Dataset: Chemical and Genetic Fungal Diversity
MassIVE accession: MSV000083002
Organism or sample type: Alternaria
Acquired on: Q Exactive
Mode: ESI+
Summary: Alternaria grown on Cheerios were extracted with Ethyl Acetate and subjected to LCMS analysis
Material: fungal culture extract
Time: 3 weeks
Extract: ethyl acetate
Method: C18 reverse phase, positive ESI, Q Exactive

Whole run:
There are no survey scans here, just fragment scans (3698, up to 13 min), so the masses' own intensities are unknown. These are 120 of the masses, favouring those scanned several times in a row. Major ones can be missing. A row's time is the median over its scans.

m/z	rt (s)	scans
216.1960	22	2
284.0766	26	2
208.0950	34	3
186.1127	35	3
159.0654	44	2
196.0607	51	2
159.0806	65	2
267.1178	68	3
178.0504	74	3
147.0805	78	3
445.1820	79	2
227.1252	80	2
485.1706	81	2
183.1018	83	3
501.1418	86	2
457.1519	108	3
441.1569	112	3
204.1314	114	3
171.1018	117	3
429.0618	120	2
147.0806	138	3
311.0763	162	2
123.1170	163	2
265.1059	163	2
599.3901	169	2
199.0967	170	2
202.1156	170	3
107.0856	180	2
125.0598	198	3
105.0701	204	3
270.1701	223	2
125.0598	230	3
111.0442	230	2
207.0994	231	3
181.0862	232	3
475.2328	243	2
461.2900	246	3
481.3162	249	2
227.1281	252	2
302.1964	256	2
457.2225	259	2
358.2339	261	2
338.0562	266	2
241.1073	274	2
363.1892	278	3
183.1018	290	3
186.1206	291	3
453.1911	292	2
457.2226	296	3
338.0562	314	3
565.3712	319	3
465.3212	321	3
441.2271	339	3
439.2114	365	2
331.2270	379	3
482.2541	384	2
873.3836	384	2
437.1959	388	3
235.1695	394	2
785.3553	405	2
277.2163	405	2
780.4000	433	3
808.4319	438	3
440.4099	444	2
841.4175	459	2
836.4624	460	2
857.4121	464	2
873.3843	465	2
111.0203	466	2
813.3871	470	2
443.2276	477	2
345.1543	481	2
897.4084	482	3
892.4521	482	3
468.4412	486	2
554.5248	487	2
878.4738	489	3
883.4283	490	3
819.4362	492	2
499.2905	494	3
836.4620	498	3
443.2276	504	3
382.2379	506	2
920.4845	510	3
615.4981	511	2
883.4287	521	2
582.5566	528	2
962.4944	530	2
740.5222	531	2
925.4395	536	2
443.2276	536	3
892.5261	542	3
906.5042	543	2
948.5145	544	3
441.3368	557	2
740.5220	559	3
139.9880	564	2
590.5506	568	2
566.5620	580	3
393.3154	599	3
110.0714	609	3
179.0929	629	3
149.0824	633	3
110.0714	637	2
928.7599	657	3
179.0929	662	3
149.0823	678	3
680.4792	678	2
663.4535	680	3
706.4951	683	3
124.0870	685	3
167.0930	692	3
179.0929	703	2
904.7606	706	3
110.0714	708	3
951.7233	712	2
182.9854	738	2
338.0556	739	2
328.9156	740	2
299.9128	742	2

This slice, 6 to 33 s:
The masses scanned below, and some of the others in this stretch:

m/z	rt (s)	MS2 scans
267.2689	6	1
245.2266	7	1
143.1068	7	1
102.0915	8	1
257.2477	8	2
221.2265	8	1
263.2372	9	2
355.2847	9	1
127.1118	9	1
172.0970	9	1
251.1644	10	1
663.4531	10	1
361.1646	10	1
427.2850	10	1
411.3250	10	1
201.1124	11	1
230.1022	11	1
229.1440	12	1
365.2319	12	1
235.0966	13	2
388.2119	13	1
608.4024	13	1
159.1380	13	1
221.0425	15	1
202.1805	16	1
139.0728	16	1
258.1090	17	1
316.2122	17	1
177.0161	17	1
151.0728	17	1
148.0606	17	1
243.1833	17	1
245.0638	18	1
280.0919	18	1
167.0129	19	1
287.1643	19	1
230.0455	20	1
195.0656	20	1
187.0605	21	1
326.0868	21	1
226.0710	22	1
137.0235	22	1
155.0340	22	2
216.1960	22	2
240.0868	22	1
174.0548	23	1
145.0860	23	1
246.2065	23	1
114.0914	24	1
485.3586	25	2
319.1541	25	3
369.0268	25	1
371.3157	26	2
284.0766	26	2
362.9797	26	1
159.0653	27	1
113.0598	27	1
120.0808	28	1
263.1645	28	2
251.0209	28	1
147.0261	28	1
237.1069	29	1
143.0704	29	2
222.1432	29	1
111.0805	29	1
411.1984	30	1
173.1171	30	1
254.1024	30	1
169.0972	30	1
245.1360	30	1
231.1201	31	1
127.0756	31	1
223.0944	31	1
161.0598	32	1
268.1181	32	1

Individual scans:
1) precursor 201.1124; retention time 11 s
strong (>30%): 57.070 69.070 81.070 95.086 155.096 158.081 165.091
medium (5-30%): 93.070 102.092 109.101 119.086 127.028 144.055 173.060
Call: Ion C10H17O4+, likely [M+H]+ of C10H16O4; structure open.

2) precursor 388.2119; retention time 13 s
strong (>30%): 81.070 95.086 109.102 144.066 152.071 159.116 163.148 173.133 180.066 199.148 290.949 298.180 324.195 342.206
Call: Ion C22H30NO5+, likely [M+H]+ of C22H29NO5; structure open.
Peak assignments: 342.206 = C21H28NO3+ loss of CH2O2 | 298.180 = C19H24NO2+ loss of C3H6O3 | 199.148 = C15H19+ | 180.066 = C9H10NO3+ | 173.133 = C13H17+ | 163.148 = C12H19+ | 159.116 = C12H15+ | 152.071 = C8H10NO2+ | 144.066 = C6H10NO3+ | 109.102 = C8H13+ | 95.086 = C7H11+ | 81.070 = C6H9+

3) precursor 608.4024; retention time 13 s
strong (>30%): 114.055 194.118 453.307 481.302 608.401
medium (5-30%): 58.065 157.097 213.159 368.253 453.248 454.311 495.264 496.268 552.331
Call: Ion C31H54N5O7+, likely [M+H]+ of C31H53N5O7; structure open. Likely class: Peptidomimetics.
Peak assignments: 608.401 = C31H54N5O7+ precursor | 481.302 = C24H41N4O6+ | 453.307 = C23H41N4O5+ | 213.159 = C11H21N2O2+ | 194.118 = C11H16NO2+ | 157.097 = C7H13N2O2+ | 114.055 = C5H8NO2+ | 58.065 = C3H8N+
Possible structures for C31H53N5O7 [M+H]+ (probability): 0.07 CCC(C)C1NC(=O)C2CCCN2C(=O)C(C(C)CC)OC(=O)CCNC(=O)C(C)N(C)C(=O)C(C(C)CC)N(C)C1=O | 0.06 CCC(C)C1N=C(O)C2CCCN2C(=O)C(CC(C)C)OC(=O)CCN=C(O)C(C)N(C)C(=O)C(C(C)CC)N(C)C1=O | 0.87 something else

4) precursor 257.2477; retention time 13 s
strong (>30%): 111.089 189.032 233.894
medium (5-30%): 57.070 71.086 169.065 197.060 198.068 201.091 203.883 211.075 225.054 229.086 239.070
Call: Tentative composition C16H33O2+.

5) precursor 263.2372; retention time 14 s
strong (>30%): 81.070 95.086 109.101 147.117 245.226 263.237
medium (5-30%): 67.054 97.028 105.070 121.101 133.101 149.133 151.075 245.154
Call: The ion is C18H31O+.
Peak assignments: 263.237 = C18H31O+ precursor | 245.226 = C18H29+ loss of H2O | 149.133 = C11H17+ | 147.117 = C11H15+ | 133.101 = C10H13+ | 109.101 = C8H13+ | 105.070 = C8H9+ | 95.086 = C7H11+ | 81.070 = C6H9+ | 67.054 = C5H7+

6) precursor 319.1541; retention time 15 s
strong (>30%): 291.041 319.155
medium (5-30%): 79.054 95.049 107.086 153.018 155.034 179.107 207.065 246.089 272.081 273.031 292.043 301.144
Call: Ion C18H23O5+, likely [M+H]+ of C18H22O5; structure open.
Peak assignments: 319.155 = C18H23O5+ precursor | 301.144 = C18H21O4+ loss of H2O | 246.089 = C14H14O4+• | 207.065 = C11H11O4+ | 179.107 = C11H15O2+ | 155.034 = C7H7O4+ | 153.018 = C7H5O4+ | 107.086 = C8H11+ | 95.049 = C6H7O+ | 79.054 = C6H7+

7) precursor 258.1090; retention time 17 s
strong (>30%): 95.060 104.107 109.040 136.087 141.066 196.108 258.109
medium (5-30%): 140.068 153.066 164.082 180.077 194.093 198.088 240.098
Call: Ion C10H16N3O5+, likely [M+H]+ of C10H15N3O5; structure open.
Peak assignments: 258.109 = C10H16N3O5+ precursor | 240.098 = C10H14N3O4+ loss of H2O | 198.088 = C8H12N3O3+ loss of C2H4O2 | 196.108 = C9H14N3O2+ loss of CH2O3 | 194.093 = C9H12N3O2+ loss of CH2O2 + H2O | 180.077 = C8H10N3O2+ loss of C2H6O3 | 164.082 = C8H10N3O+ loss of C2H6O4 | 153.066 = C7H9N2O2+ | 141.066 = C6H9N2O2+ | 136.087 = C7H10N3+ | 109.040 = C5H5N2O+ | 95.060 = C5H7N2+

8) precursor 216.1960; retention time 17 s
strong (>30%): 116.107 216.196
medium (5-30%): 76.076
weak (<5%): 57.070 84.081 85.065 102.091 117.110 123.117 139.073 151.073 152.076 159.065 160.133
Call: Ion C12H26NO2+, likely [M+H]+ of C12H25NO2; structure open.
Peak assignments: 216.196 = C12H26NO2+ precursor | 123.117 = C9H15+ | 116.107 = C6H14NO+ | 85.065 = C5H9O+ | 76.076 = C3H10NO+

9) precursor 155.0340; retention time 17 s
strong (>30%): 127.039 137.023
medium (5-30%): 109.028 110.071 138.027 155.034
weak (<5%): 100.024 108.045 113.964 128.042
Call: The ion is C7H7O4+.
Peak assignments: 155.034 = C7H7O4+ precursor | 137.023 = C7H5O3+ loss of H2O | 127.039 = C6H7O3+ loss of CO | 109.028 = C6H5O2+ loss of CH2O2

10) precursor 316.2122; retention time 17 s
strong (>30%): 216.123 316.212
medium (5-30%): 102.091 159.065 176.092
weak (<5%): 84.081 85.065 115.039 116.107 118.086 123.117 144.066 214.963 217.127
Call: [M+H]+ of C16H29NO5; best candidate, uncertain: COC(=O)CCC(=O)OCCN1C(C)(C)CC(O)CC1(C)C.
Peak assignments: 316.212 = C16H30NO5+ precursor | 216.123 = C10H18NO4+ | 176.092 = C7H14NO4+ | 159.065 = C7H11O4+ | 123.117 = C9H15+ | 118.086 = C5H12NO2+ | 116.107 = C6H14NO+ | 115.039 = C5H7O3+ | 102.091 = C5H12NO+ | 85.065 = C5H9O+ | 84.081 = C5H10N+
Possible structures for C16H29NO5 [M+H]+ (probability): 0.65 COC(=O)CCC(=O)OCCN1C(C)(C)CC(O)CC1(C)C | 0.06 C=C(CC(=O)OC)OOCCN1C(C)(C)CC(O)CC1(C)C | 0.03 COC(=O)CCC(=O)OCCN1C(C)(C)CCC(O)C1(C)C | 0.26 something else

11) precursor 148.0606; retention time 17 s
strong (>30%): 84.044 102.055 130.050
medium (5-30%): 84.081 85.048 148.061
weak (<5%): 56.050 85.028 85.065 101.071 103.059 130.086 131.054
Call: glutamic acid, C5H9NO4, [M+H]+, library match (level 2). SMILES NC(CCC(=O)O)C(=O)O. (Carboxylic acids and derivatives).
Peak assignments: 148.061 = C5H10NO4+ precursor | 130.050 = C5H8NO3+ loss of H2O | 102.055 = C4H8NO2+ loss of CH2O2 | 85.028 = C4H5O2+ loss of CH5NO2 | 84.044 = C4H6NO+ loss of CH2O2 + H2O | 56.050 = C3H6N+ loss of C2H4O4

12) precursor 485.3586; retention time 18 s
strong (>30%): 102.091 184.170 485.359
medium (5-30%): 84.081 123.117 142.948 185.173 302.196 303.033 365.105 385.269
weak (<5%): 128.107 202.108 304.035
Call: Ion C26H49N2O6+, likely [M+H]+ of C26H48N2O6; structure open.
Peak assignments: 485.359 = C26H49N2O6+ precursor | 385.269 = C20H37N2O5+ | 302.196 = C15H28NO5+ | 202.108 = C9H16NO4+ | 184.170 = C11H22NO+ | 128.107 = C7H14NO+ | 123.117 = C9H15+ | 102.091 = C5H12NO+ | 84.081 = C5H10N+
Possible structures for C26H48N2O6 [M+H]+ (probability): 0.31 CC1(C)CC(OC(=O)CCC(=O)OC2CC(C)(C)N(CCO)C(C)(C)C2)CC(C)(C)N1CCO | 0.05 CC1(C)CC(O)CC(C)(C)N1CCOC(=O)CCC(=O)OCCN1C(C)(C)CC(O)CC1(C)C (in silico) | 0.04 CCON1C(C)(C)CC(OC(=O)CCC(=O)OC2CC(C)(C)N(OCC)C(C)(C)C2)CC1(C)C | 0.03 CC(O)N1C(C)(C)CC(OC(=O)CCC(=O)OC2CC(C)(C)N(C(C)O)C(C)(C)C2)CC1(C)C | 0.57 something else

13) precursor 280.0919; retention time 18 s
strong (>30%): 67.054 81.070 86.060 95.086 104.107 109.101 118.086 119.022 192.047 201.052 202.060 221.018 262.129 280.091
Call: Appears at about the same time as scan 7, and the two masses fit one molecule, C10H15N3O5, as [M+H]+ there and [M+Na]+ here. Without that clue: Likely Glycero-3-phosphocholine, C[N+](C)(C)CCOP(=O)([O-])OCC(O)CO (C8H20NO6P, [M+Na]+). Likely class: Glycerophospholipids. This scan alone may not settle the call.
Peak assignments: 280.091 = C8H20NNaO6P+ precursor | 221.018 = C5H11NaO6P+ (piece *CCOP(=O)([O-])OCC(O)CO) | 202.060 = C6H14NNaO3P+ loss of C2H6O3 | 201.052 = C5H14O6P+ loss of C3H6NNa | 118.086 = C5H12NO2+ | 109.101 = C8H13+ | 104.107 = C5H14NO+ choline | 95.086 = C7H11+ | 86.060 = C4H8NO+ | 81.070 = C6H9+ | 67.054 = C5H7+
Possible structures for C8H20NO6P [M+Na]+ (probability): 0.85 Glycero-3-phosphocholine, C[N+](C)(C)CCOP(=O)([O-])OCC(O)CO | 0.15 something else

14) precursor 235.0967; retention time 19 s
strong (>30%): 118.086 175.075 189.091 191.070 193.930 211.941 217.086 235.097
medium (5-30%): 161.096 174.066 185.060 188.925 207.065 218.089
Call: Ion C13H15O4+, likely [M+H]+ of C13H14O4; structure open.
Peak assignments: 235.097 = C13H15O4+ precursor | 217.086 = C13H13O3+ loss of H2O | 207.065 = C11H11O4+ loss of C2H4 | 191.070 = C11H11O3+ loss of C2H4O | 189.091 = C12H13O2+ loss of CH2O2 | 185.060 = C12H9O2+ | 175.075 = C11H11O2+ loss of C2H4O2 | 161.096 = C11H13O+ loss of C2H2O3

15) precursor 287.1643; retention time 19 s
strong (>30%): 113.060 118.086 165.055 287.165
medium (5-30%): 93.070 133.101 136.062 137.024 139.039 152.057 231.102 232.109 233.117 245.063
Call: The ion is C18H23O3+.
Peak assignments: 287.165 = C18H23O3+ precursor | 233.117 = C14H17O3+ loss of C4H6 | 232.109 = C14H16O3+• | 231.102 = C14H15O3+ loss of C4H8 | 165.055 = C9H9O3+ | 139.039 = C7H7O3+ | 137.024 = C7H5O3+ | 133.101 = C10H13+ | 113.060 = C6H9O2+ | 93.070 = C7H9+
Possible structures (probability): 0.07 COc1cc(C2C(C)C=CC3CC=CCC32)oc(=O)c1C as [M+H]+ (in silico) | 0.05 prosolanapyrone II, CC=CC=CCCCCC=Cc1cc(OC)c(CO)c(=O)o1 as [M+H-H2O]+ | 0.88 something else

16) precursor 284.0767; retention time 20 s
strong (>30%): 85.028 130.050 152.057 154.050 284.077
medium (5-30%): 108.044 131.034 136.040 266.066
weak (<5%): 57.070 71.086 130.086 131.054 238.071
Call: Ion C12H14NO7+, likely [M+H]+ of C12H13NO7; structure open. This scan alone may not settle the call.
Peak assignments: 284.077 = C12H14NO7+ precursor | 266.066 = C12H12NO6+ loss of H2O | 238.071 = C11H12NO5+ loss of CH2O2 | 154.050 = C7H8NO3+ | 136.040 = C7H6NO2+ | 131.034 = C5H7O4+ | 130.050 = C5H8NO3+ | 108.044 = C6H6NO+ | 85.028 = C4H5O2+ | 57.070 = C4H9+

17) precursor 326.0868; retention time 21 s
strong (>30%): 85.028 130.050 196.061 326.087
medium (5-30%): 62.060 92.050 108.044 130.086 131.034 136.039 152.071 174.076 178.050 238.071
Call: Tentative composition C14H16NO8+.
Peak assignments: 326.087 = C14H16NO8+ precursor | 238.071 = C11H12NO5+ loss of C3H4O3 | 196.061 = C9H10NO4+ | 178.050 = C9H8NO3+ | 174.076 = C7H12NO4+ | 152.071 = C8H10NO2+ | 136.039 = C7H6NO2+ | 131.034 = C5H7O4+ | 130.086 = C6H12NO2+ | 130.050 = C5H8NO3+ | 108.044 = C6H6NO+ | 92.050 = C6H6N+ | 85.028 = C4H5O2+ | 62.060 = C2H8NO+

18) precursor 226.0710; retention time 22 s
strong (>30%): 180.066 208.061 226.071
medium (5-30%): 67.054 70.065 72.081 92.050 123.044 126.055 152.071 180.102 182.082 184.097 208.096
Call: Ion C10H12NO5+, likely [M+H]+ of C10H11NO5; structure open.
Peak assignments: 226.071 = C10H12NO5+ precursor | 208.061 = C10H10NO4+ loss of H2O | 182.082 = C9H12NO3+ loss of CO2 | 180.066 = C9H10NO3+ loss of CH2O2 | 152.071 = C8H10NO2+ loss of C2H2O3 | 126.055 = C6H8NO2+ | 123.044 = C7H7O2+ | 92.050 = C6H6N+ | 70.065 = C4H8N+ | 67.054 = C5H7+

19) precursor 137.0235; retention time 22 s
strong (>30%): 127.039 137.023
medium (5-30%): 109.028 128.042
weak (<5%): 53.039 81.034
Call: The ion is C7H5O3+. Much of the strong signal is not assigned to this ion.

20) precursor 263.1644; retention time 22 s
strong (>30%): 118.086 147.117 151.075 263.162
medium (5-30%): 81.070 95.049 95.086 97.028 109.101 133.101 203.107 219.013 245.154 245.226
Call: Precursor loses H2O to 245.154. Fragments with one fitting formula: 147.117 C11H15+, 133.101 C10H13+, 109.101 C8H13+, 97.028 C5H5O2+, 95.086 C7H11+, 95.049 C6H7O+, 81.070 C6H9+.

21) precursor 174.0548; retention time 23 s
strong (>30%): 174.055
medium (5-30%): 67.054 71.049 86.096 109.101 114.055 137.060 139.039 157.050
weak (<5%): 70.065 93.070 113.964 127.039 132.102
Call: Tentative composition C10H8NO2+.

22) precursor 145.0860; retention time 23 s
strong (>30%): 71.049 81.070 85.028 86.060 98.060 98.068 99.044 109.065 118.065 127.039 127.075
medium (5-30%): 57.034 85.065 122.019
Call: Ion C7H13O3+, likely [M+H]+ of C7H12O3; structure open.
Peak assignments: 127.075 = C7H11O2+ loss of H2O | 109.065 = C7H9O+ loss of 2 H2O | 99.044 = C5H7O2+ loss of C2H6O | 85.065 = C5H9O+ loss of C2H4O2 | 85.028 = C4H5O2+ loss of C3H8O | 81.070 = C6H9+ loss of CH2O2 + H2O | 71.049 = C4H7O+ loss of C3H6O2 | 57.034 = C3H5O+ loss of C4H8O2

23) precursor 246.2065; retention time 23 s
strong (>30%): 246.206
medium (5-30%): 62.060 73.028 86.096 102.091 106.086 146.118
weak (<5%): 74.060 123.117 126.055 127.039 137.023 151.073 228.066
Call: The ion is C13H28NO3+.
Peak assignments: 246.206 = C13H28NO3+ precursor | 146.118 = C7H16NO2+ | 123.117 = C9H15+ | 106.086 = C4H12NO2+ | 102.091 = C5H12NO+ | 86.096 = C5H12N+ | 74.060 = C3H8NO+ | 73.028 = C3H5O2+ | 62.060 = C2H8NO+

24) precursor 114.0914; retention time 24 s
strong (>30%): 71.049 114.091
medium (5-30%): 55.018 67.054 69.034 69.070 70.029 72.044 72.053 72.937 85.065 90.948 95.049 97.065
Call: The ion is C6H12NO+.
Peak assignments: 114.091 = C6H12NO+ precursor | 97.065 = C6H9O+ loss of NH3 | 85.065 = C5H9O+ loss of CH3N | 72.044 = C3H6NO+ loss of C3H6 | 71.049 = C4H7O+ loss of C2H5N | 70.029 = C3H4NO+ loss of C3H8 | 69.070 = C5H9+ loss of CH3NO | 69.034 = C4H5O+ loss of C2H7N | 67.054 = C5H7+ loss of CH5NO | 55.018 = C3H3O+ loss of C3H9N

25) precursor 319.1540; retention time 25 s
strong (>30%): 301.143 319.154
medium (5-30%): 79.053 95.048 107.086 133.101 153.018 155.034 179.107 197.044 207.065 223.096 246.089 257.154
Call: Ion C18H23O5+, likely [M+H]+ of C18H22O5; structure open.
Peak assignments: 319.154 = C18H23O5+ precursor | 301.143 = C18H21O4+ loss of H2O | 257.154 = C17H21O2+ loss of CH2O3 | 246.089 = C14H14O4+• | 223.096 = C12H15O4+ loss of C6H8O | 207.065 = C11H11O4+ | 197.044 = C9H9O5+ | 179.107 = C11H15O2+ | 155.034 = C7H7O4+ | 153.018 = C7H5O4+ | 133.101 = C10H13+ | 107.086 = C8H11+

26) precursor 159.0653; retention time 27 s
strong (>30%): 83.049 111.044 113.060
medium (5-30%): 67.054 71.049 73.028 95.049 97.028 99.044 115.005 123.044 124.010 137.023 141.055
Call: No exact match. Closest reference: Quinic acid, O=C(O)C1(O)CC(O)C(O)C(O)C1 ([M+H-H2O]+ 175.0601), shifted by -15.9949 (-O). Ion formula C7H11O4+. Treat the relationship as a lead only.
Peak assignments: 141.055 = C7H9O3+ loss of H2O | 123.044 = C7H7O2+ loss of 2 H2O | 113.060 = C6H9O2+ loss of CH2O2 | 111.044 = C6H7O2+ loss of CH4O2 | 99.044 = C5H7O2+ loss of C2H4O2 | 97.028 = C5H5O2+ loss of C2H6O2 | 95.049 = C6H7O+ loss of CH2O2 + H2O | 83.049 = C5H7O+ loss of C2H4O3 | 71.049 = C4H7O+ loss of C3H4O3 | 67.054 = C5H7+ loss of C2H4O4

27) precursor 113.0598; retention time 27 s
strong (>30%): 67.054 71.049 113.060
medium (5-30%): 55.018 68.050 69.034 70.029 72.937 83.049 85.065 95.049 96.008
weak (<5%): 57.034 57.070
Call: The ion is C6H9O2+.
Peak assignments: 113.060 = C6H9O2+ precursor | 95.049 = C6H7O+ loss of H2O | 85.065 = C5H9O+ loss of CO | 83.049 = C5H7O+ loss of CH2O | 71.049 = C4H7O+ loss of C2H2O | 69.034 = C4H5O+ loss of C2H4O | 67.054 = C5H7+ loss of CH2O2 | 57.070 = C4H9+ loss of C2O2 | 57.034 = C3H5O+ loss of C3H4O | 55.018 = C3H3O+ loss of C3H6O

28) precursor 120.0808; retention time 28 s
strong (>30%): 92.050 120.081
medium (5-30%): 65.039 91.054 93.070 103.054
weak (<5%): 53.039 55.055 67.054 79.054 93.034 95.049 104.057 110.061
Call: The ion is C8H10N+.
Peak assignments: 120.081 = C8H10N+ precursor | 103.054 = C8H7+ loss of NH3 | 93.070 = C7H9+ loss of HCN | 92.050 = C6H6N+ loss of C2H4 | 91.054 = C7H7+ loss of CH3N | 79.054 = C6H7+ loss of C2H3N | 65.039 = C5H5+ loss of C3H5N

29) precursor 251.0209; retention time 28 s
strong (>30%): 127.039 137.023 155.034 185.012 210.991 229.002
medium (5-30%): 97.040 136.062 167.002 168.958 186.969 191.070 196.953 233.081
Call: Fragments with one fitting formula: 155.034 C7H7O4+, 127.039 C6H7O3+, 97.040 C4H5N2O+.

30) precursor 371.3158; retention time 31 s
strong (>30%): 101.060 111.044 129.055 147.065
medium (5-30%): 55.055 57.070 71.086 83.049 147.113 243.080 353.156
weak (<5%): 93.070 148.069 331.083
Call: C22H42O4, [M+H]+: Di(2-ethylhexyl) adipate or an isomer (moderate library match). CCCCC(CC)COC(=O)CCCCC(=O)OCC(CC)CCCC. (Lipids and lipid-like molecules / Fatty Acyls).
Peak assignments: 147.065 = C6H11O4+ | 129.055 = C6H9O3+ | 111.044 = C6H7O2+ | 101.060 = C5H9O2+ | 71.086 = C5H11+ | 57.070 = C4H9+ | 55.055 = C4H7+

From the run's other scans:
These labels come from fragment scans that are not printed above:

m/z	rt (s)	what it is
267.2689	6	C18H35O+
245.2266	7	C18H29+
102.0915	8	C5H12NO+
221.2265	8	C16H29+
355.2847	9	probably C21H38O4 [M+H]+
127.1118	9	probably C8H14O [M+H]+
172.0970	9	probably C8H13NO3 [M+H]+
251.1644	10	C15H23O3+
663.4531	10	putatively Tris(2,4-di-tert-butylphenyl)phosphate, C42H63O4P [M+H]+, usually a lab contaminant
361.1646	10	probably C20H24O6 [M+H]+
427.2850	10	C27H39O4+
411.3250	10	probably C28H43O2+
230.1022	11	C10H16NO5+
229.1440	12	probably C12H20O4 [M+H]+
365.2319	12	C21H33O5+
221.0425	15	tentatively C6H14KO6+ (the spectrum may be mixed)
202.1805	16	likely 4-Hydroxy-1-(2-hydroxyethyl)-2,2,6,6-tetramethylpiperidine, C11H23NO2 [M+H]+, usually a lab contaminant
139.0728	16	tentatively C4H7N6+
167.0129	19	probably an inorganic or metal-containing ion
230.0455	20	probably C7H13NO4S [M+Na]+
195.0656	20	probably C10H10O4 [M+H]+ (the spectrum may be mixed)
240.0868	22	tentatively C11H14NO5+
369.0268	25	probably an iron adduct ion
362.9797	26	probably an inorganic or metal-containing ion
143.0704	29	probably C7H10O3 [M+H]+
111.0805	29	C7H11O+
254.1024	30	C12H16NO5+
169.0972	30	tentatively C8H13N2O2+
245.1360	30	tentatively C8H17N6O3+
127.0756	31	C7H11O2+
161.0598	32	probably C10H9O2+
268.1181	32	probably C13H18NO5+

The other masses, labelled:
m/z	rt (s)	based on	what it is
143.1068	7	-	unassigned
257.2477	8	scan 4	tentatively C16H33O2+
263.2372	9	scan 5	C18H31O+
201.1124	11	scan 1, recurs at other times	probably C10H16O4 [M+H]+ (perhaps background, or a peak's tail)
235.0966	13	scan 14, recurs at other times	probably C13H14O4 [M+H]+ (perhaps background, or a peak's tail)
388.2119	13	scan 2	probably C22H29NO5 [M+H]+
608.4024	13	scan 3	probably C31H53N5O7 [M+H]+
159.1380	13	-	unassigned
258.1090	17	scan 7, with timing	probably C10H15N3O5 [M+H]+, though it may just be [M+H]+ of the molecule that gives 280.0919 (likely Glycero-3-phosphocholine)
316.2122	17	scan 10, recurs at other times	tentatively COC(=O)CCC(=O)OCCN1C(C)(C)CC(O)CC1(C)C, C16H29NO5 [M+H]+, usually a lab contaminant (perhaps background, or a peak's tail)
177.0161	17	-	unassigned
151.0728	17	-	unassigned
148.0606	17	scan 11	putatively glutamic acid, C5H9NO4 [M+H]+
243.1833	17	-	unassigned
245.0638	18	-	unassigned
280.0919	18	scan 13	likely Glycero-3-phosphocholine, C8H20NO6P [M+Na]+
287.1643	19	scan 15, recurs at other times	C18H23O3+ (perhaps background, or a peak's tail)
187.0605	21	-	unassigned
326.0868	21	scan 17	tentatively C14H16NO8+
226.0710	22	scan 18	probably C10H11NO5 [M+H]+
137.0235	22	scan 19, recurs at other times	probably C7H5O3+ (the spectrum may be mixed) (perhaps background, or a peak's tail)
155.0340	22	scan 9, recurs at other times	C7H7O4+ (perhaps background, or a peak's tail)
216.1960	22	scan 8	probably C12H25NO2 [M+H]+
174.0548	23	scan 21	tentatively C10H8NO2+
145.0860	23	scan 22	probably C7H12O3 [M+H]+
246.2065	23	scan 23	C13H28NO3+
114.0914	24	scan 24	C6H12NO+
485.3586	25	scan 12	probably C26H48N2O6 [M+H]+
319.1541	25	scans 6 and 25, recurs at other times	probably C18H22O5 [M+H]+ (perhaps background, or a peak's tail)
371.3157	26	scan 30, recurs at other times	tentatively Di(2-ethylhexyl) adipate or an isomer, C22H42O4 [M+H]+, usually a lab contaminant (perhaps background, or a peak's tail)
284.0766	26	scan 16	probably C12H13NO7 [M+H]+
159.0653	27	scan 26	C7H11O4+
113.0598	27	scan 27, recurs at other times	C6H9O2+ (perhaps background, or a peak's tail)
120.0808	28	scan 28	C8H10N+
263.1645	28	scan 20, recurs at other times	unassigned (perhaps background, or a peak's tail)
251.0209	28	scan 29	unassigned
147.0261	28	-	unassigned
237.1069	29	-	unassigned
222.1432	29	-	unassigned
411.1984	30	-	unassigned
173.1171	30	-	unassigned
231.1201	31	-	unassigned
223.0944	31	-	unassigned